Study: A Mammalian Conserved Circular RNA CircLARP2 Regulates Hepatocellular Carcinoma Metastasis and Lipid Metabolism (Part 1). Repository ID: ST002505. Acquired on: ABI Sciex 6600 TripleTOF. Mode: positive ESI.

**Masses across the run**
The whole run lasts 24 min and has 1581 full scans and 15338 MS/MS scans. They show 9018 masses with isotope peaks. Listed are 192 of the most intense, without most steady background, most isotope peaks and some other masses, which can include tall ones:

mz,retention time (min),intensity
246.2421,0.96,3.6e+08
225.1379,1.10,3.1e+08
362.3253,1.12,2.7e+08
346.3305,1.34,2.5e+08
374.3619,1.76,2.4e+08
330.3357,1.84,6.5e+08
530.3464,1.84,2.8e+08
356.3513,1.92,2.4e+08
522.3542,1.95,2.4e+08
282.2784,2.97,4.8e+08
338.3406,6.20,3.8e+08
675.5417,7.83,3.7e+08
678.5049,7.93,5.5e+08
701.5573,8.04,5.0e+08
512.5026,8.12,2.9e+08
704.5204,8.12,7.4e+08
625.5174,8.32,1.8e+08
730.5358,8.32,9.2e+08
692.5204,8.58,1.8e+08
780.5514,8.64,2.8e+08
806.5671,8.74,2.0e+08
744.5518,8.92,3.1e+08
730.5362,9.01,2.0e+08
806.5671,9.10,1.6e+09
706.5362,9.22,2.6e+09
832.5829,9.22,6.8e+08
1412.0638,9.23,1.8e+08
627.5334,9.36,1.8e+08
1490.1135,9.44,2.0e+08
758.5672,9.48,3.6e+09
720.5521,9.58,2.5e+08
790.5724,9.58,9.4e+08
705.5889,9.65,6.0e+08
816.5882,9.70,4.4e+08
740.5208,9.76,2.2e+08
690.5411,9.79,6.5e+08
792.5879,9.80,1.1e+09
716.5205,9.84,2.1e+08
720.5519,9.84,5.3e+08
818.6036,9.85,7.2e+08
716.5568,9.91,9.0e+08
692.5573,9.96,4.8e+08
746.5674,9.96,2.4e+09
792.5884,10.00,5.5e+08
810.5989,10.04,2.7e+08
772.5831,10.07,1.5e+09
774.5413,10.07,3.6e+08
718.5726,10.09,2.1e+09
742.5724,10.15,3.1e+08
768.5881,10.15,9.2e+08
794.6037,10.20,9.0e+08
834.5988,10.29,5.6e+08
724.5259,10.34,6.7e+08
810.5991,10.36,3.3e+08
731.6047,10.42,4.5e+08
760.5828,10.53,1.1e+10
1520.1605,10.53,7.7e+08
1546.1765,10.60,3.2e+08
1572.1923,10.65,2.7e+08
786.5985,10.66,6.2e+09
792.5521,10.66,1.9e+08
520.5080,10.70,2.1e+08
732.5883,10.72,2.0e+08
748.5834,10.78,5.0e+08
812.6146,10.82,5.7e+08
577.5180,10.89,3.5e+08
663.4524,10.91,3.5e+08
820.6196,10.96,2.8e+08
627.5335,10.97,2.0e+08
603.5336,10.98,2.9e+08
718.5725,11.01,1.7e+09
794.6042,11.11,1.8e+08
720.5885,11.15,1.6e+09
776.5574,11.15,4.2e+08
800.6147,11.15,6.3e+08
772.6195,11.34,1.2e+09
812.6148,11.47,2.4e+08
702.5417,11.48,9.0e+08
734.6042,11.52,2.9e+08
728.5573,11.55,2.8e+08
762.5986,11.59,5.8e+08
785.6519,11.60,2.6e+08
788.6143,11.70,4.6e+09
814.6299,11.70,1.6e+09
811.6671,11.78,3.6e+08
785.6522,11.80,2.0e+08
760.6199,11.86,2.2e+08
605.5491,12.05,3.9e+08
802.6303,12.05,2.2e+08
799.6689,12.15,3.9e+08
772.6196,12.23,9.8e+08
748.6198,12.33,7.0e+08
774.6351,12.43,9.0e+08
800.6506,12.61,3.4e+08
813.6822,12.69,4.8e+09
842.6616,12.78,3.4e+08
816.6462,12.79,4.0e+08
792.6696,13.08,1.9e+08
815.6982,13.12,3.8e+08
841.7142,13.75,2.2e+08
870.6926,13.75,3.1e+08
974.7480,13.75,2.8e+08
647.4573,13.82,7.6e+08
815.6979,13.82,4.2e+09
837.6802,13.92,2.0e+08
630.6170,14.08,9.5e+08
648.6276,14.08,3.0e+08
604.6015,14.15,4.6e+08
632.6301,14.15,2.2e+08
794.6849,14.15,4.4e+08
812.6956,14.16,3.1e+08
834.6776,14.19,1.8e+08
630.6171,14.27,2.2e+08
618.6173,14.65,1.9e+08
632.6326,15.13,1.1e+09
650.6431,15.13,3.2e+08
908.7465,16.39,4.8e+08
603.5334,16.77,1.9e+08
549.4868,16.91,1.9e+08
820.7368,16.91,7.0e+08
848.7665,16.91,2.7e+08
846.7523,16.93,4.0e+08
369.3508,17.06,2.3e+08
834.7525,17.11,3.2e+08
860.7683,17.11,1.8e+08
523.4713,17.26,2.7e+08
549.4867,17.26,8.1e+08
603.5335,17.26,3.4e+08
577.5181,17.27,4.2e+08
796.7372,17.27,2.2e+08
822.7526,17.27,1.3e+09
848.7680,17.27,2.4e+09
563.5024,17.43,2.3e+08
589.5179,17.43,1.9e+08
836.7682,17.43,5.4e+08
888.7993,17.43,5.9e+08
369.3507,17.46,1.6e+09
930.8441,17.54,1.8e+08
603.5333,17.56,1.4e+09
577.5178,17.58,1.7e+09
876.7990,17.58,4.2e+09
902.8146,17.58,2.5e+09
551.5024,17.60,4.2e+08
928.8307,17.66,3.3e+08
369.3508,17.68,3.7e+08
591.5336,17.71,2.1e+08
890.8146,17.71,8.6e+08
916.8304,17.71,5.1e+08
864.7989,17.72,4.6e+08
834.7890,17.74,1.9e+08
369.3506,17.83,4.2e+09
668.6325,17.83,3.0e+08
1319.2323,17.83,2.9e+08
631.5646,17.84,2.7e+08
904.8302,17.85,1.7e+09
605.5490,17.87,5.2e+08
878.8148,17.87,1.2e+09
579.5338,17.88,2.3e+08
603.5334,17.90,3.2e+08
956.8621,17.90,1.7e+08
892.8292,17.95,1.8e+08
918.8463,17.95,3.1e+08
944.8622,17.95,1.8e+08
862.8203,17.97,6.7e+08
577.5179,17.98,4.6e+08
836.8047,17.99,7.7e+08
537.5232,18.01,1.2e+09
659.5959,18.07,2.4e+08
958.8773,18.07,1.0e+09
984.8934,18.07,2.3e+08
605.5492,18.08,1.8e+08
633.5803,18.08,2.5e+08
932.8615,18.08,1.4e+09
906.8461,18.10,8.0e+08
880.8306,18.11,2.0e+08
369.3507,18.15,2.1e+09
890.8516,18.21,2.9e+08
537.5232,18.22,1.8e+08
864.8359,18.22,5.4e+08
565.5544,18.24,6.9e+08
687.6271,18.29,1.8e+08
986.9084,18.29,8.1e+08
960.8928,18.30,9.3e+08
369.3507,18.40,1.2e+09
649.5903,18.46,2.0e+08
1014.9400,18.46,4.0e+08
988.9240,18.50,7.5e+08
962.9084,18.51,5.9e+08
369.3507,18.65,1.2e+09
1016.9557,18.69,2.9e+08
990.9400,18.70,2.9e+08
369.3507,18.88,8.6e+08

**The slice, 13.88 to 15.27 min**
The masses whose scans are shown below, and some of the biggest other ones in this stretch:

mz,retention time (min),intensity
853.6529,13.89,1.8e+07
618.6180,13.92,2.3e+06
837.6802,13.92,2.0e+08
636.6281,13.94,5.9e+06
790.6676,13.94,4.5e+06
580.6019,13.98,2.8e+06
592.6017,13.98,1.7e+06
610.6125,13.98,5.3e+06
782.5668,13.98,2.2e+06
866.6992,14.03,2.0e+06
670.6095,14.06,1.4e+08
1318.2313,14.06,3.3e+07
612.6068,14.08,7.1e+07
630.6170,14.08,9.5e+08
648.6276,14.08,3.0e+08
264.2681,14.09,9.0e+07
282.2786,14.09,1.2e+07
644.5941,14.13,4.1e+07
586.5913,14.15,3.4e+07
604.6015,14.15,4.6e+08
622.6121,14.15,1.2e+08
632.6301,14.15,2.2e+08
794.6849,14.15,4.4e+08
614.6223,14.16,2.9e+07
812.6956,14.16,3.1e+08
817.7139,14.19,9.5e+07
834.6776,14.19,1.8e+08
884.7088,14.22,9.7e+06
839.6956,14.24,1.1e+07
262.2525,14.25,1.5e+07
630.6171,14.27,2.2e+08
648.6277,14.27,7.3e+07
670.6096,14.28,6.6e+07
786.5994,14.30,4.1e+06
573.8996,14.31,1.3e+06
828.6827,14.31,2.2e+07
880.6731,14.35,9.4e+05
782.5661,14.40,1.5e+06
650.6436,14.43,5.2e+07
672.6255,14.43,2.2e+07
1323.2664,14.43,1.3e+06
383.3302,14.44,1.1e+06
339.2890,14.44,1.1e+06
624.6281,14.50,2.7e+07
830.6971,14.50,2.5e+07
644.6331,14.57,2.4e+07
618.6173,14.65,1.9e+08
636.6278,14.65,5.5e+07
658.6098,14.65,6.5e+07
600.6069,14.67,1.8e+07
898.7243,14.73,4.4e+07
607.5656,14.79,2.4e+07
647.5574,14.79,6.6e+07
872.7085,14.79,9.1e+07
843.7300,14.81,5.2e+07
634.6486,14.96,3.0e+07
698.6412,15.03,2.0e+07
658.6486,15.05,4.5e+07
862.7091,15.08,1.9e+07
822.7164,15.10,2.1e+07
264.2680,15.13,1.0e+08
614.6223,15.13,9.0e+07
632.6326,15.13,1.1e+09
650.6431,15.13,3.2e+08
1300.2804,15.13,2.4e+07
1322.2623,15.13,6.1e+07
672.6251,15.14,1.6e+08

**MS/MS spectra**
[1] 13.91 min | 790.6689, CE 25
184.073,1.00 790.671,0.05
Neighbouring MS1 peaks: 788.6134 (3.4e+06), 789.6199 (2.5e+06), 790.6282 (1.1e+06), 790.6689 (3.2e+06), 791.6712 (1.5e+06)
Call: ether phosphatidylcholine; PC O-37:0; C45H92NO7P; [M+H]+.
Peak assignments:
  790.671: C45H93NO7P+ (precursor)
  184.073: C5H15NO4P+

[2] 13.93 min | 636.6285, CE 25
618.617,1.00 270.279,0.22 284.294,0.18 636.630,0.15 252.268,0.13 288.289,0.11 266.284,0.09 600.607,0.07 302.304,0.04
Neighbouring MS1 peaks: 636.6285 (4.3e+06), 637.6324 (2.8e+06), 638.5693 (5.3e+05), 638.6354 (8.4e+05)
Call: A weak lead: Cer 41:1;O2, C41H81NO3, [M+H]+.
Peak assignments:
  636.630: C41H82NO3+ (precursor)
  618.617: C41H80NO2+ loss of H2O
  600.607: C41H78NO+ loss of 2 H2O
  288.289: C17H38NO2+
  284.294: C18H38NO+
  270.279: C17H36NO+
  266.284: C18H36N+
  252.268: C17H34N+

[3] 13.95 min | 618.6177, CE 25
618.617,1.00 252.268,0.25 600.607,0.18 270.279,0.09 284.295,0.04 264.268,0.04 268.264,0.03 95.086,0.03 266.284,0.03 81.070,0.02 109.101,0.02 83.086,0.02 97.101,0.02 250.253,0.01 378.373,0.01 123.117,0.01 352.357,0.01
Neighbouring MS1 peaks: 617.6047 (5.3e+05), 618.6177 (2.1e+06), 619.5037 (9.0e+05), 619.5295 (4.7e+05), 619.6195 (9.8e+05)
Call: Comes out with scan 2, and the two masses fit one molecule, C41H81NO3, as [M+H]+ there and [M+H-H2O]+ here. The ion is then C41H80NO2+.
Peak assignments:
  618.617: C41H80NO2+ (precursor)
  600.607: C41H78NO+ loss of H2O
  378.373: C25H48NO+
  352.357: C23H46NO+
  284.295: C18H38NO+
  270.279: C17H36NO+
  268.264: C17H34NO+
  266.284: C18H36N+
  264.268: C18H34N+
  252.268: C17H34N+
  250.253: C17H32N+
  123.117: C9H15+
  109.101: C8H13+
  97.101: C7H13+
  95.086: C7H11+
  83.086: C6H11+
  81.070: C6H9+

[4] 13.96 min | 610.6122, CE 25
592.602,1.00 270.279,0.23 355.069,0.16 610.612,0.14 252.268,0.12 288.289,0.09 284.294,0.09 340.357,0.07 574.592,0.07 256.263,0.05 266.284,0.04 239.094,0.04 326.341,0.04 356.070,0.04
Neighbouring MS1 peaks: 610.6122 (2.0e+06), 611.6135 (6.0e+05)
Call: C39H80NO3+; most likely C39H79NO3 as [M+H]+. No structure assigned. Class: Sphingolipids.
Peak assignments:
  610.612: C39H80NO3+ (precursor)
  592.602: C39H78NO2+ loss of H2O
  574.592: C39H76NO+ loss of 2 H2O
  340.357: C22H46NO+
  326.341: C21H44NO+
  288.289: C17H38NO2+
  284.294: C18H38NO+
  270.279: C17H36NO+
  266.284: C18H36N+
  256.263: C16H34NO+
  252.268: C17H34N+

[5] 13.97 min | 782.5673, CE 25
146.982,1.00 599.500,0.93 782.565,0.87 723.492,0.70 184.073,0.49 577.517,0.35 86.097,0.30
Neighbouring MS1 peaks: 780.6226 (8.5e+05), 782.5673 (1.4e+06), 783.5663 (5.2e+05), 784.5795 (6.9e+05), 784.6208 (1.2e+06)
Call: Lipid PC 34:1 (C42H82NO8P, [M+Na]+); chains and positions are not fixed.
Peak assignments:
  782.565: C42H82NNaO8P+ (precursor)
  599.500: C37H68NaO4+
  577.517: C35H70NaO4+
  146.982: C2H5NaO4P+
  86.097: C5H12N+

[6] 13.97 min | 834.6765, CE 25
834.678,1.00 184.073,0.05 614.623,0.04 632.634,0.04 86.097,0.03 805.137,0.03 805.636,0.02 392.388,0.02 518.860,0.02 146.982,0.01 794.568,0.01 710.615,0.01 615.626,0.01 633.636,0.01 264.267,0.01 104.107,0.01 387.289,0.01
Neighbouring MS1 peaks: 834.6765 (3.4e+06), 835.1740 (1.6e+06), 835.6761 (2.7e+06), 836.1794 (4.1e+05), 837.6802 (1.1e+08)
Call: Fragments with one fitting formula: 104.107 C5H14NO+, 86.097 C5H12N+.

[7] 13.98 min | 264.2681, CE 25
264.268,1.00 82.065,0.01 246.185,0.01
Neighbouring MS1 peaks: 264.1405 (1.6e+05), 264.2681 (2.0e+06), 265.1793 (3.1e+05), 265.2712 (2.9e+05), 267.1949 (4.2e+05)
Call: Ion formula C18H34N+; adduct and structure open. May be an in-source fragment.
Peak assignments:
  264.268: C18H34N+ (precursor)
  82.065: C5H8N+

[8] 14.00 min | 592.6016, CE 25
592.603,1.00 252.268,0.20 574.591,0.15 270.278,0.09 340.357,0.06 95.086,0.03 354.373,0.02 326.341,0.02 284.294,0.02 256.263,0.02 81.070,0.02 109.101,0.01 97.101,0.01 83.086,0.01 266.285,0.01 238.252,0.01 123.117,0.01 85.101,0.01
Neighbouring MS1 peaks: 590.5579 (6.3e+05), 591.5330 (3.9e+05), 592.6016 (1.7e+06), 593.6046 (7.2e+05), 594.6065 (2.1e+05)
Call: Appears at about the same time as scan 4, and the two masses fit one molecule, C39H79NO3, as [M+H]+ there and [M+H-H2O]+ here. That would make the ion C39H78NO2+.
Peak assignments:
  592.603: C39H78NO2+ (precursor)
  574.591: C39H76NO+ loss of H2O
  354.373: C23H48NO+
  340.357: C22H46NO+
  326.341: C21H44NO+
  270.278: C17H36NO+
  266.285: C18H36N+
  252.268: C17H34N+
  238.252: C16H32N+
  123.117: C9H15+
  109.101: C8H13+
  97.101: C7H13+
  95.086: C7H11+
  85.101: C6H13+
  83.086: C6H11+
  81.070: C6H9+

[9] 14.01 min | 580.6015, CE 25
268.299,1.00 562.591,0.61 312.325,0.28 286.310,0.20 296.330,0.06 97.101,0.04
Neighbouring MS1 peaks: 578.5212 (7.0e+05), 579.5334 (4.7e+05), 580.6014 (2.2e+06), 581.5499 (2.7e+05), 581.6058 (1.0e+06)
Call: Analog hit: Cer 38:0;O2 | [M+H]+ | delta -15.9949 | -O. That gives C38H77NO2 ([M+H]+). Likely change: one oxygen fewer (a deoxy form). The formula is firmer than the structure.
Peak assignments:
  562.591: C38H76NO+ loss of H2O
  312.325: C20H42NO+
  286.310: C18H40NO+
  268.299: C18H38N+
  97.101: C7H13+

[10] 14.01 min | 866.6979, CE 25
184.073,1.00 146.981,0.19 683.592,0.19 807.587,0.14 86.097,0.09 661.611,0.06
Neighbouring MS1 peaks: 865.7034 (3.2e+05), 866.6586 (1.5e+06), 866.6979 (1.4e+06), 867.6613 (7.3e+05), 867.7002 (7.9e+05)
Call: Best ion formula, uncertain: C51H97NO7P+. Another ion of the same compound would help confirm this. The spectrum may be mixed.
Peak assignments:
  184.073: C5H15NO4P+
  86.097: C5H12N+

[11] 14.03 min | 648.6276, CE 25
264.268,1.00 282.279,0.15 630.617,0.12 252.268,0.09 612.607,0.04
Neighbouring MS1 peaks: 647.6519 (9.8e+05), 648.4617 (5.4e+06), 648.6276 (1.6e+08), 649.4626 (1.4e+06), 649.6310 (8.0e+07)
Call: Level 3: Cer 18:1;O2/24:1 | C42H81NO3 | [M+H]+.
Peak assignments:
  630.617: C42H80NO2+ loss of H2O
  612.607: C42H78NO+ loss of 2 H2O
  282.279: C18H36NO+
  264.268: C18H34N+
  252.268: C17H34N+

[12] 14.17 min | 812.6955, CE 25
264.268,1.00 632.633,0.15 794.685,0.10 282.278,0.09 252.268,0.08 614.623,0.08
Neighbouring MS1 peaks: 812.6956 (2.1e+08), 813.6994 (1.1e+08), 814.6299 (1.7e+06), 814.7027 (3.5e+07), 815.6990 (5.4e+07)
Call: HexCer 18:1;O2/24:0, C48H93NO8, [M+H]+; hexosylceramide by its class-specific fragments.
Peak assignments:
  794.685: C48H92NO7+ loss of H2O
  632.633: C42H82NO2+
  614.623: C42H80NO+
  282.278: C18H36NO+
  264.268: C18H34N+
  252.268: C17H34N+

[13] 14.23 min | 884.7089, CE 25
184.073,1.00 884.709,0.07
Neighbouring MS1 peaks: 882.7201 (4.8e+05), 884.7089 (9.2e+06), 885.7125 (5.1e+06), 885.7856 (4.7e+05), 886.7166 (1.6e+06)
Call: C51H99NO8P+; most likely C51H98NO8P as [M+H]+. No structure assigned. Class: Glycerophospholipids.
Peak assignments:
  884.709: C51H99NO8P+ (precursor)
  184.073: C5H15NO4P+

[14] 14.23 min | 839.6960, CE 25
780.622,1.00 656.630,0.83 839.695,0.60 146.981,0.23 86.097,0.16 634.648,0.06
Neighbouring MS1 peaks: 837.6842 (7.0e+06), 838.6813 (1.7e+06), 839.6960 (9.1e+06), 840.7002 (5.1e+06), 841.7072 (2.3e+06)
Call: Best ion formula, uncertain: C47H97N2NaO6P+.

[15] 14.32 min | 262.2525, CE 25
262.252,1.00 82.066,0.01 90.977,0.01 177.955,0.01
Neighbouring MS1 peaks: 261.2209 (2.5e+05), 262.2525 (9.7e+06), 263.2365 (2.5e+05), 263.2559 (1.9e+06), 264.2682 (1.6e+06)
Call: Ion formula C18H32N+; adduct and structure open. A better scan would help confirm this.

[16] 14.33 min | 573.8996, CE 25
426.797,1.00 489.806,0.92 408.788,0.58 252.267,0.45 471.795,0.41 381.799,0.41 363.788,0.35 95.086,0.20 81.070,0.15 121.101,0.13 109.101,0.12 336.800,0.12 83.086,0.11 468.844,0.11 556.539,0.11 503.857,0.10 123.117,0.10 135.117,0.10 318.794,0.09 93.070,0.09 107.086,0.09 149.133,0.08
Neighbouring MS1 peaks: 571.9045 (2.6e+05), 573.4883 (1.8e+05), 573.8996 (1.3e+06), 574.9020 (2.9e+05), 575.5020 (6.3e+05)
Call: Likely inorganic or metal-containing ion.

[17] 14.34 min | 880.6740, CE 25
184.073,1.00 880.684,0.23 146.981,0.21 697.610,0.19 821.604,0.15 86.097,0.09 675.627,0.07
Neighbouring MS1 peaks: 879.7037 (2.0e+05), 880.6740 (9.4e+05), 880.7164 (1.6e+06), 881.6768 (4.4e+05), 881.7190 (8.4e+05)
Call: Best ion formula, uncertain: C49H96NNaO8P+. Another ion of the same compound would help confirm this. The spectrum may be mixed.
Peak assignments:
  880.684: C49H96NNaO8P+ (precursor)
  821.604: C46H87NaO8P+ loss of C3H9N
  697.610: C44H82NaO4+
  146.981: C2H5NaO4P+
  86.097: C5H12N+

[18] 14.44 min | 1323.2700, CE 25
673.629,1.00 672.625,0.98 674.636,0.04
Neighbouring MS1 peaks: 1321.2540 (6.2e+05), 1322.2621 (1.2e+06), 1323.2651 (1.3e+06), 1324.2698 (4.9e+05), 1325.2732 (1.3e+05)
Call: Best ion formula, uncertain: C84H166N2NaO6+. The selected precursor is its M+1 isotope peak.

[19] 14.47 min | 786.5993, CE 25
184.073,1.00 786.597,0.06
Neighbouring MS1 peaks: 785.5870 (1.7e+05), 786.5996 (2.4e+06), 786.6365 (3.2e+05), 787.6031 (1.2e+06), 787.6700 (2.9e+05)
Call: phosphatidylcholine; PC 36:2; C44H84NO8P; [M+H]+.
Peak assignments:
  786.597: C44H85NO8P+ (precursor)
  184.073: C5H15NO4P+

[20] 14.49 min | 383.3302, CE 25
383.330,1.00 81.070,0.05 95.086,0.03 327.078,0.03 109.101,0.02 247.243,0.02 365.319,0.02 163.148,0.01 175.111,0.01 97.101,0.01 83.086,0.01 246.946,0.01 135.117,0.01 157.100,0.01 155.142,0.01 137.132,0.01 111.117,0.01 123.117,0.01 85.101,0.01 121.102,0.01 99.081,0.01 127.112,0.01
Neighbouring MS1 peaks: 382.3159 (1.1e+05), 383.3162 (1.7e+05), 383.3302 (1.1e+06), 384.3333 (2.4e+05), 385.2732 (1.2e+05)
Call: Ion formula C27H43O+; adduct and structure open. Class: Steroids and steroid derivatives.
Peak assignments:
  383.330: C27H43O+ (precursor)
  365.319: C27H41+ loss of H2O
  247.243: C18H31+
  163.148: C12H19+
  135.117: C10H15+
  127.112: C8H15O+
  123.117: C9H15+
  121.102: C9H13+
  111.117: C8H15+
  109.101: C8H13+
  99.081: C6H11O+
  97.101: C7H13+
  95.086: C7H11+
  85.101: C6H13+
  83.086: C6H11+
  81.070: C6H9+
Ranked candidates:
  3,5-cholestadien-7-one, CC(C)CCCC(C)C1CCC2C3C(=O)C=C4C=CCCC4(C)C3CCC12C as [M+H]+: 15%
  Cholest-4,6-Dien-3-One, CC(C)CCCC(C)C1CCC2C3C=CC4=CC(=O)CCC4(C)C3CCC12C as [M+H]+: 15%
  CC(C)CCCC(C)C1CCC2C3C(C=O)=C4C=CCCC4(C)C3CCC12C as [M+H]+: 4%
  7-Oxocholesterol, CC(C)CCCC(C)C1CCC2C3C(=O)C=C4CC(O)CCC4(C)C3CCC12C as [M+H-H2O]+: 4%
  something else: 62%

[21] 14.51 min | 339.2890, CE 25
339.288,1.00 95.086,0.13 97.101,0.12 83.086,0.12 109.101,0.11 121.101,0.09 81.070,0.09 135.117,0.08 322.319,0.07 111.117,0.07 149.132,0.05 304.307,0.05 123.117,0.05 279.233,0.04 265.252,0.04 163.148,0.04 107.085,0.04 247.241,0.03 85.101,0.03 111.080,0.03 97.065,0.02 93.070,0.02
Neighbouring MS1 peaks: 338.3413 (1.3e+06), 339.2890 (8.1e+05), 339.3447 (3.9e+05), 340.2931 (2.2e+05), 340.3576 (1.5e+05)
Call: Ion formula C21H39O3+; adduct and structure open. Class: Glycerolipids. May be an in-source fragment.
Peak assignments:
  339.288: C21H39O3+ (precursor)
  279.233: C18H31O2+ loss of C3H8O
  265.252: C18H33O+ loss of C3H6O2
  163.148: C12H19+
  149.132: C11H17+
  135.117: C10H15+
  123.117: C9H15+
  121.101: C9H13+
  111.117: C8H15+
  111.080: C7H11O+
  109.101: C8H13+
  107.085: C8H11+
  97.101: C7H13+
  97.065: C6H9O+
  95.086: C7H11+
  93.070: C7H9+
  85.101: C6H13+
  83.086: C6H11+
  81.070: C6H9+

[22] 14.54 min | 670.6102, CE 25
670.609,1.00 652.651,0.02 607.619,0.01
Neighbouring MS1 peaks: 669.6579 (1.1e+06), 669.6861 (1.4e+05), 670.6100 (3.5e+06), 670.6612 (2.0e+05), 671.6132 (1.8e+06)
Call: Ion formula C42H81NNaO3+; adduct and structure open. Another ion of the same compound would help confirm this.

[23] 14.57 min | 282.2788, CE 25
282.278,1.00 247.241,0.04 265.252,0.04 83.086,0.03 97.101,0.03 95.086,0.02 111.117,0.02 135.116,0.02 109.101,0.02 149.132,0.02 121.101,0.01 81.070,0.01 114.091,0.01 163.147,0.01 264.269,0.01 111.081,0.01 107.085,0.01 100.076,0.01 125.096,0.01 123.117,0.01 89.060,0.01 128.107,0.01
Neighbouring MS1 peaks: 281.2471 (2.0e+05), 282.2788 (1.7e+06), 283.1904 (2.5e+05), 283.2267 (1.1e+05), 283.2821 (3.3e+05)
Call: Ion formula C18H36NO+; adduct and structure open. Class: Fatty Acyls. May be an in-source fragment.
Peak assignments:
  282.278: C18H36NO+ (precursor)
  264.269: C18H34N+ loss of H2O
  247.241: C18H31+ loss of H2O + NH3
  149.132: C11H17+
  135.116: C10H15+
  128.107: C7H14NO+
  125.096: C8H13O+
  123.117: C9H15+
  121.101: C9H13+
  114.091: C6H12NO+
  111.117: C8H15+
  111.081: C7H11O+
  109.101: C8H13+
  107.085: C8H11+
  100.076: C5H10NO+
  97.101: C7H13+
  95.086: C7H11+
  83.086: C6H11+
  81.070: C6H9+

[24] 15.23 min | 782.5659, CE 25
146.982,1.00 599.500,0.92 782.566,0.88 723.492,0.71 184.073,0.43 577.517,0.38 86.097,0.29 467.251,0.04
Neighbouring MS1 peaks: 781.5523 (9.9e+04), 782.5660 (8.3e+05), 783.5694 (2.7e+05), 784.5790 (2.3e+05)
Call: Lipid PC 34:1 (C42H82NO8P, [M+Na]+); chains and positions are not fixed.
Peak assignments:
  782.566: C42H82NNaO8P+ (precursor)
  723.492: C39H73NaO8P+ loss of C3H9N
  599.500: C37H68NaO4+
  577.517: C35H70NaO4+
  146.982: C2H5NaO4P+
  86.097: C5H12N+

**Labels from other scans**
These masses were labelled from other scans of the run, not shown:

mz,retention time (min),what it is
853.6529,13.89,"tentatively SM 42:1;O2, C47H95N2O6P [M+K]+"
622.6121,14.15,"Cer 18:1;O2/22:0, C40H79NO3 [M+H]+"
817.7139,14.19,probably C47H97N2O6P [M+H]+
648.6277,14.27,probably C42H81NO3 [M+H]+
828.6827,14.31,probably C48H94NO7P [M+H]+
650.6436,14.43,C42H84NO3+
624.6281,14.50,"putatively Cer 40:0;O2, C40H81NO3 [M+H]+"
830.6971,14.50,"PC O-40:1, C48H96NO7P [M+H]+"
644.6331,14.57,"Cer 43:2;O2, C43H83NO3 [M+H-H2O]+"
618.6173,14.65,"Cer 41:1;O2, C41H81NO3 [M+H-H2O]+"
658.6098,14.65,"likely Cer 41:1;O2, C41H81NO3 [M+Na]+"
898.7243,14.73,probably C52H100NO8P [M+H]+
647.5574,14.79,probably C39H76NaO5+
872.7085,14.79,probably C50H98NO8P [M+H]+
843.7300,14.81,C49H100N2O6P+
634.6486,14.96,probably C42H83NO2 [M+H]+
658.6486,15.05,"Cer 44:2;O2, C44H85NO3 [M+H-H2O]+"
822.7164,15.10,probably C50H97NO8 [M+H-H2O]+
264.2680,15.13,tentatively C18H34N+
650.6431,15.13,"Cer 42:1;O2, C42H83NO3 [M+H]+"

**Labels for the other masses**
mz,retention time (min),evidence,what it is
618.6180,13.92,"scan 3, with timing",probably [M+H-H2O]+ of the molecule that gives 636.6281 (tentatively Cer 41:1;O2)
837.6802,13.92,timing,probably [M+Na]+ of the molecule that gives 853.6529 (tentatively SM 42:1;O2)
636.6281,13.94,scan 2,"tentatively Cer 41:1;O2, C41H81NO3 [M+H]+"
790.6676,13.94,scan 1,"PC O-37:0, C45H92NO7P [M+H]+"
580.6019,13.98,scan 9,probably C38H77NO2 [M+H]+
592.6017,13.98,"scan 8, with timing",probably [M+H-H2O]+ of the molecule that gives 610.6125 (C39H79NO3)
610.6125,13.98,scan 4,probably C39H79NO3 [M+H]+
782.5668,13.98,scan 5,"PC 34:1, C42H82NO8P [M+Na]+"
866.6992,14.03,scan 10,tentatively C51H97NO7P+ (the spectrum may be mixed)
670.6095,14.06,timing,probably [M+Na]+ of the molecule that gives 648.6276 (Cer 18:1;O2/24:1)
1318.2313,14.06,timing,probably [2M+Na]+ of the molecule that gives 648.6276 (Cer 18:1;O2/24:1)
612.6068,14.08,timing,probably [M+H-2H2O]+ of the molecule that gives 648.6276 (Cer 18:1;O2/24:1)
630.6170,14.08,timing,probably [M+H-H2O]+ of the molecule that gives 648.6276 (Cer 18:1;O2/24:1)
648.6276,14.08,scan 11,"Cer 18:1;O2/24:1, C42H81NO3 [M+H]+"
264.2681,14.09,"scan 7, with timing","C18H34N+, probably an in-source fragment of the molecule that gives 648.6276 (Cer 18:1;O2/24:1)"
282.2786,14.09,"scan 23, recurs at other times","C18H36NO+ (perhaps background, or a peak's tail)"
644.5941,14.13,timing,probably [M+Na]+ of the molecule that gives 622.6121 (Cer 18:1;O2/22:0)
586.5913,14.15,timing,probably [M+H-2H2O]+ of the molecule that gives 622.6121 (Cer 18:1;O2/22:0)
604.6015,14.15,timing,probably [M+H-H2O]+ of the molecule that gives 622.6121 (Cer 18:1;O2/22:0)
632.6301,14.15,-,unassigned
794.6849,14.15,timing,probably [M+H-H2O]+ of the molecule that gives 812.6956 (HexCer 18:1;O2/24:0)
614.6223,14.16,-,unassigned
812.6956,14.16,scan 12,"HexCer 18:1;O2/24:0, C48H93NO8 [M+H]+"
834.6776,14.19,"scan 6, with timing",probably [M+Na]+ of the molecule that gives 812.6956 (HexCer 18:1;O2/24:0)
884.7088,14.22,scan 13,probably C51H98NO8P [M+H]+
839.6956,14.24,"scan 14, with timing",probably [M+Na]+ of the molecule that gives 817.7139 (C47H97N2O6P)
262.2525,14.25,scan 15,probably C18H32N+
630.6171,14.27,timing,probably [M+H-H2O]+ of the molecule that gives 648.6277 (C42H81NO3)
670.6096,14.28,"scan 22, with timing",probably [M+Na]+ of the molecule that gives 648.6277 (C42H81NO3)
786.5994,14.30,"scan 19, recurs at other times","PC 36:2, C44H84NO8P [M+H]+ (perhaps background, or a peak's tail)"
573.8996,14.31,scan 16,probably an inorganic or metal-containing ion
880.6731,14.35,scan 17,tentatively C49H96NNaO8P+ (the spectrum may be mixed)
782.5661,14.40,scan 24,"PC 34:1, C42H82NO8P [M+Na]+"
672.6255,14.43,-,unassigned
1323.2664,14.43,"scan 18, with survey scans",probably an isotope peak of 1322.2617
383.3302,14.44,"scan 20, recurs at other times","C27H43O+ (perhaps background, or a peak's tail)"
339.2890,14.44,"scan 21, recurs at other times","C21H39O3+ (perhaps background, or a peak's tail)"
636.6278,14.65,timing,probably [M+H]+ of the molecule that gives 658.6098 (likely Cer 41:1;O2)
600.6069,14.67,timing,probably [M+H-2H2O]+ of the molecule that gives 618.6173 (Cer 41:1;O2)
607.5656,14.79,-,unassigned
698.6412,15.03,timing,probably [M+Na]+ of the molecule that gives 658.6486 (Cer 44:2;O2)
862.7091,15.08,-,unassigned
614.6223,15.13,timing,probably [M+H-2H2O]+ of the molecule that gives 650.6431 (Cer 42:1;O2)
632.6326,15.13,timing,probably [M+H-H2O]+ of the molecule that gives 650.6431 (Cer 42:1;O2)
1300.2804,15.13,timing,probably [2M+H]+ of the molecule that gives 650.6431 (Cer 42:1;O2)
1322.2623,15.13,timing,probably [2M+Na]+ of the molecule that gives 650.6431 (Cer 42:1;O2)
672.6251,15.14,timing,probably [M+Na]+ of the molecule that gives 650.6431 (Cer 42:1;O2)

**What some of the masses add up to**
- At 13.89 min, 2 masses probably come from one molecule, tentatively SM 42:1;O2 (C47H95N2O6P): 853.6529 [M+K]+ and 837.6802 [M+Na]+.
- At 13.94 min, 2 masses probably come from one molecule, tentatively Cer 41:1;O2 (C41H81NO3): 636.6281 [M+H]+ and 618.6180 [M+H-H2O]+.
- At 13.98 min, 2 masses probably come from one molecule, C39H79NO3: 610.6125 [M+H]+ and 592.6017 [M+H-H2O]+.
- At 14.08 min, 6 masses probably come from one molecule, Cer 18:1;O2/24:1 (C42H81NO3): 648.6276 [M+H]+, 670.6095 [M+Na]+, 630.6170 [M+H-H2O]+, 612.6068 [M+H-2H2O]+, 1318.2313 [2M+Na]+ and 264.2681 fragment.
- At 14.15 min, 4 masses probably come from one molecule, Cer 18:1;O2/22:0 (C40H79NO3): 622.6121 [M+H]+, 644.5941 [M+Na]+, 604.6015 [M+H-H2O]+ and 586.5913 [M+H-2H2O]+.
- At 14.16 min, 3 masses probably come from one molecule, HexCer 18:1;O2/24:0 (C48H93NO8): 812.6956 [M+H]+, 834.6776 [M+Na]+ and 794.6849 [M+H-H2O]+.
- At 14.19 min, 2 masses probably come from one molecule, C47H97N2O6P: 817.7139 [M+H]+ and 839.6956 [M+Na]+.
- At 14.27 min, 3 masses probably come from one molecule, C42H81NO3: 648.6277 [M+H]+, 670.6096 [M+Na]+ and 630.6171 [M+H-H2O]+.
- At 14.65 min, 2 masses probably come from one molecule, likely Cer 41:1;O2 (C41H81NO3): 658.6098 [M+Na]+ and 636.6278 [M+H]+.
- At 14.65 min, 2 masses probably come from one molecule, Cer 41:1;O2 (C41H81NO3): 618.6173 [M+H-H2O]+ and 600.6069 [M+H-2H2O]+.
- At 15.05 min, 2 masses probably come from one molecule, Cer 44:2;O2 (C44H85NO3): 658.6486 [M+H-H2O]+ and 698.6412 [M+Na]+.
- At 15.13 min, 6 masses probably come from one molecule, Cer 42:1;O2 (C42H83NO3): 650.6431 [M+H]+, 672.6251 [M+Na]+, 632.6326 [M+H-H2O]+, 614.6223 [M+H-2H2O]+, 1300.2804 [2M+H]+ and 1322.2623 [2M+Na]+.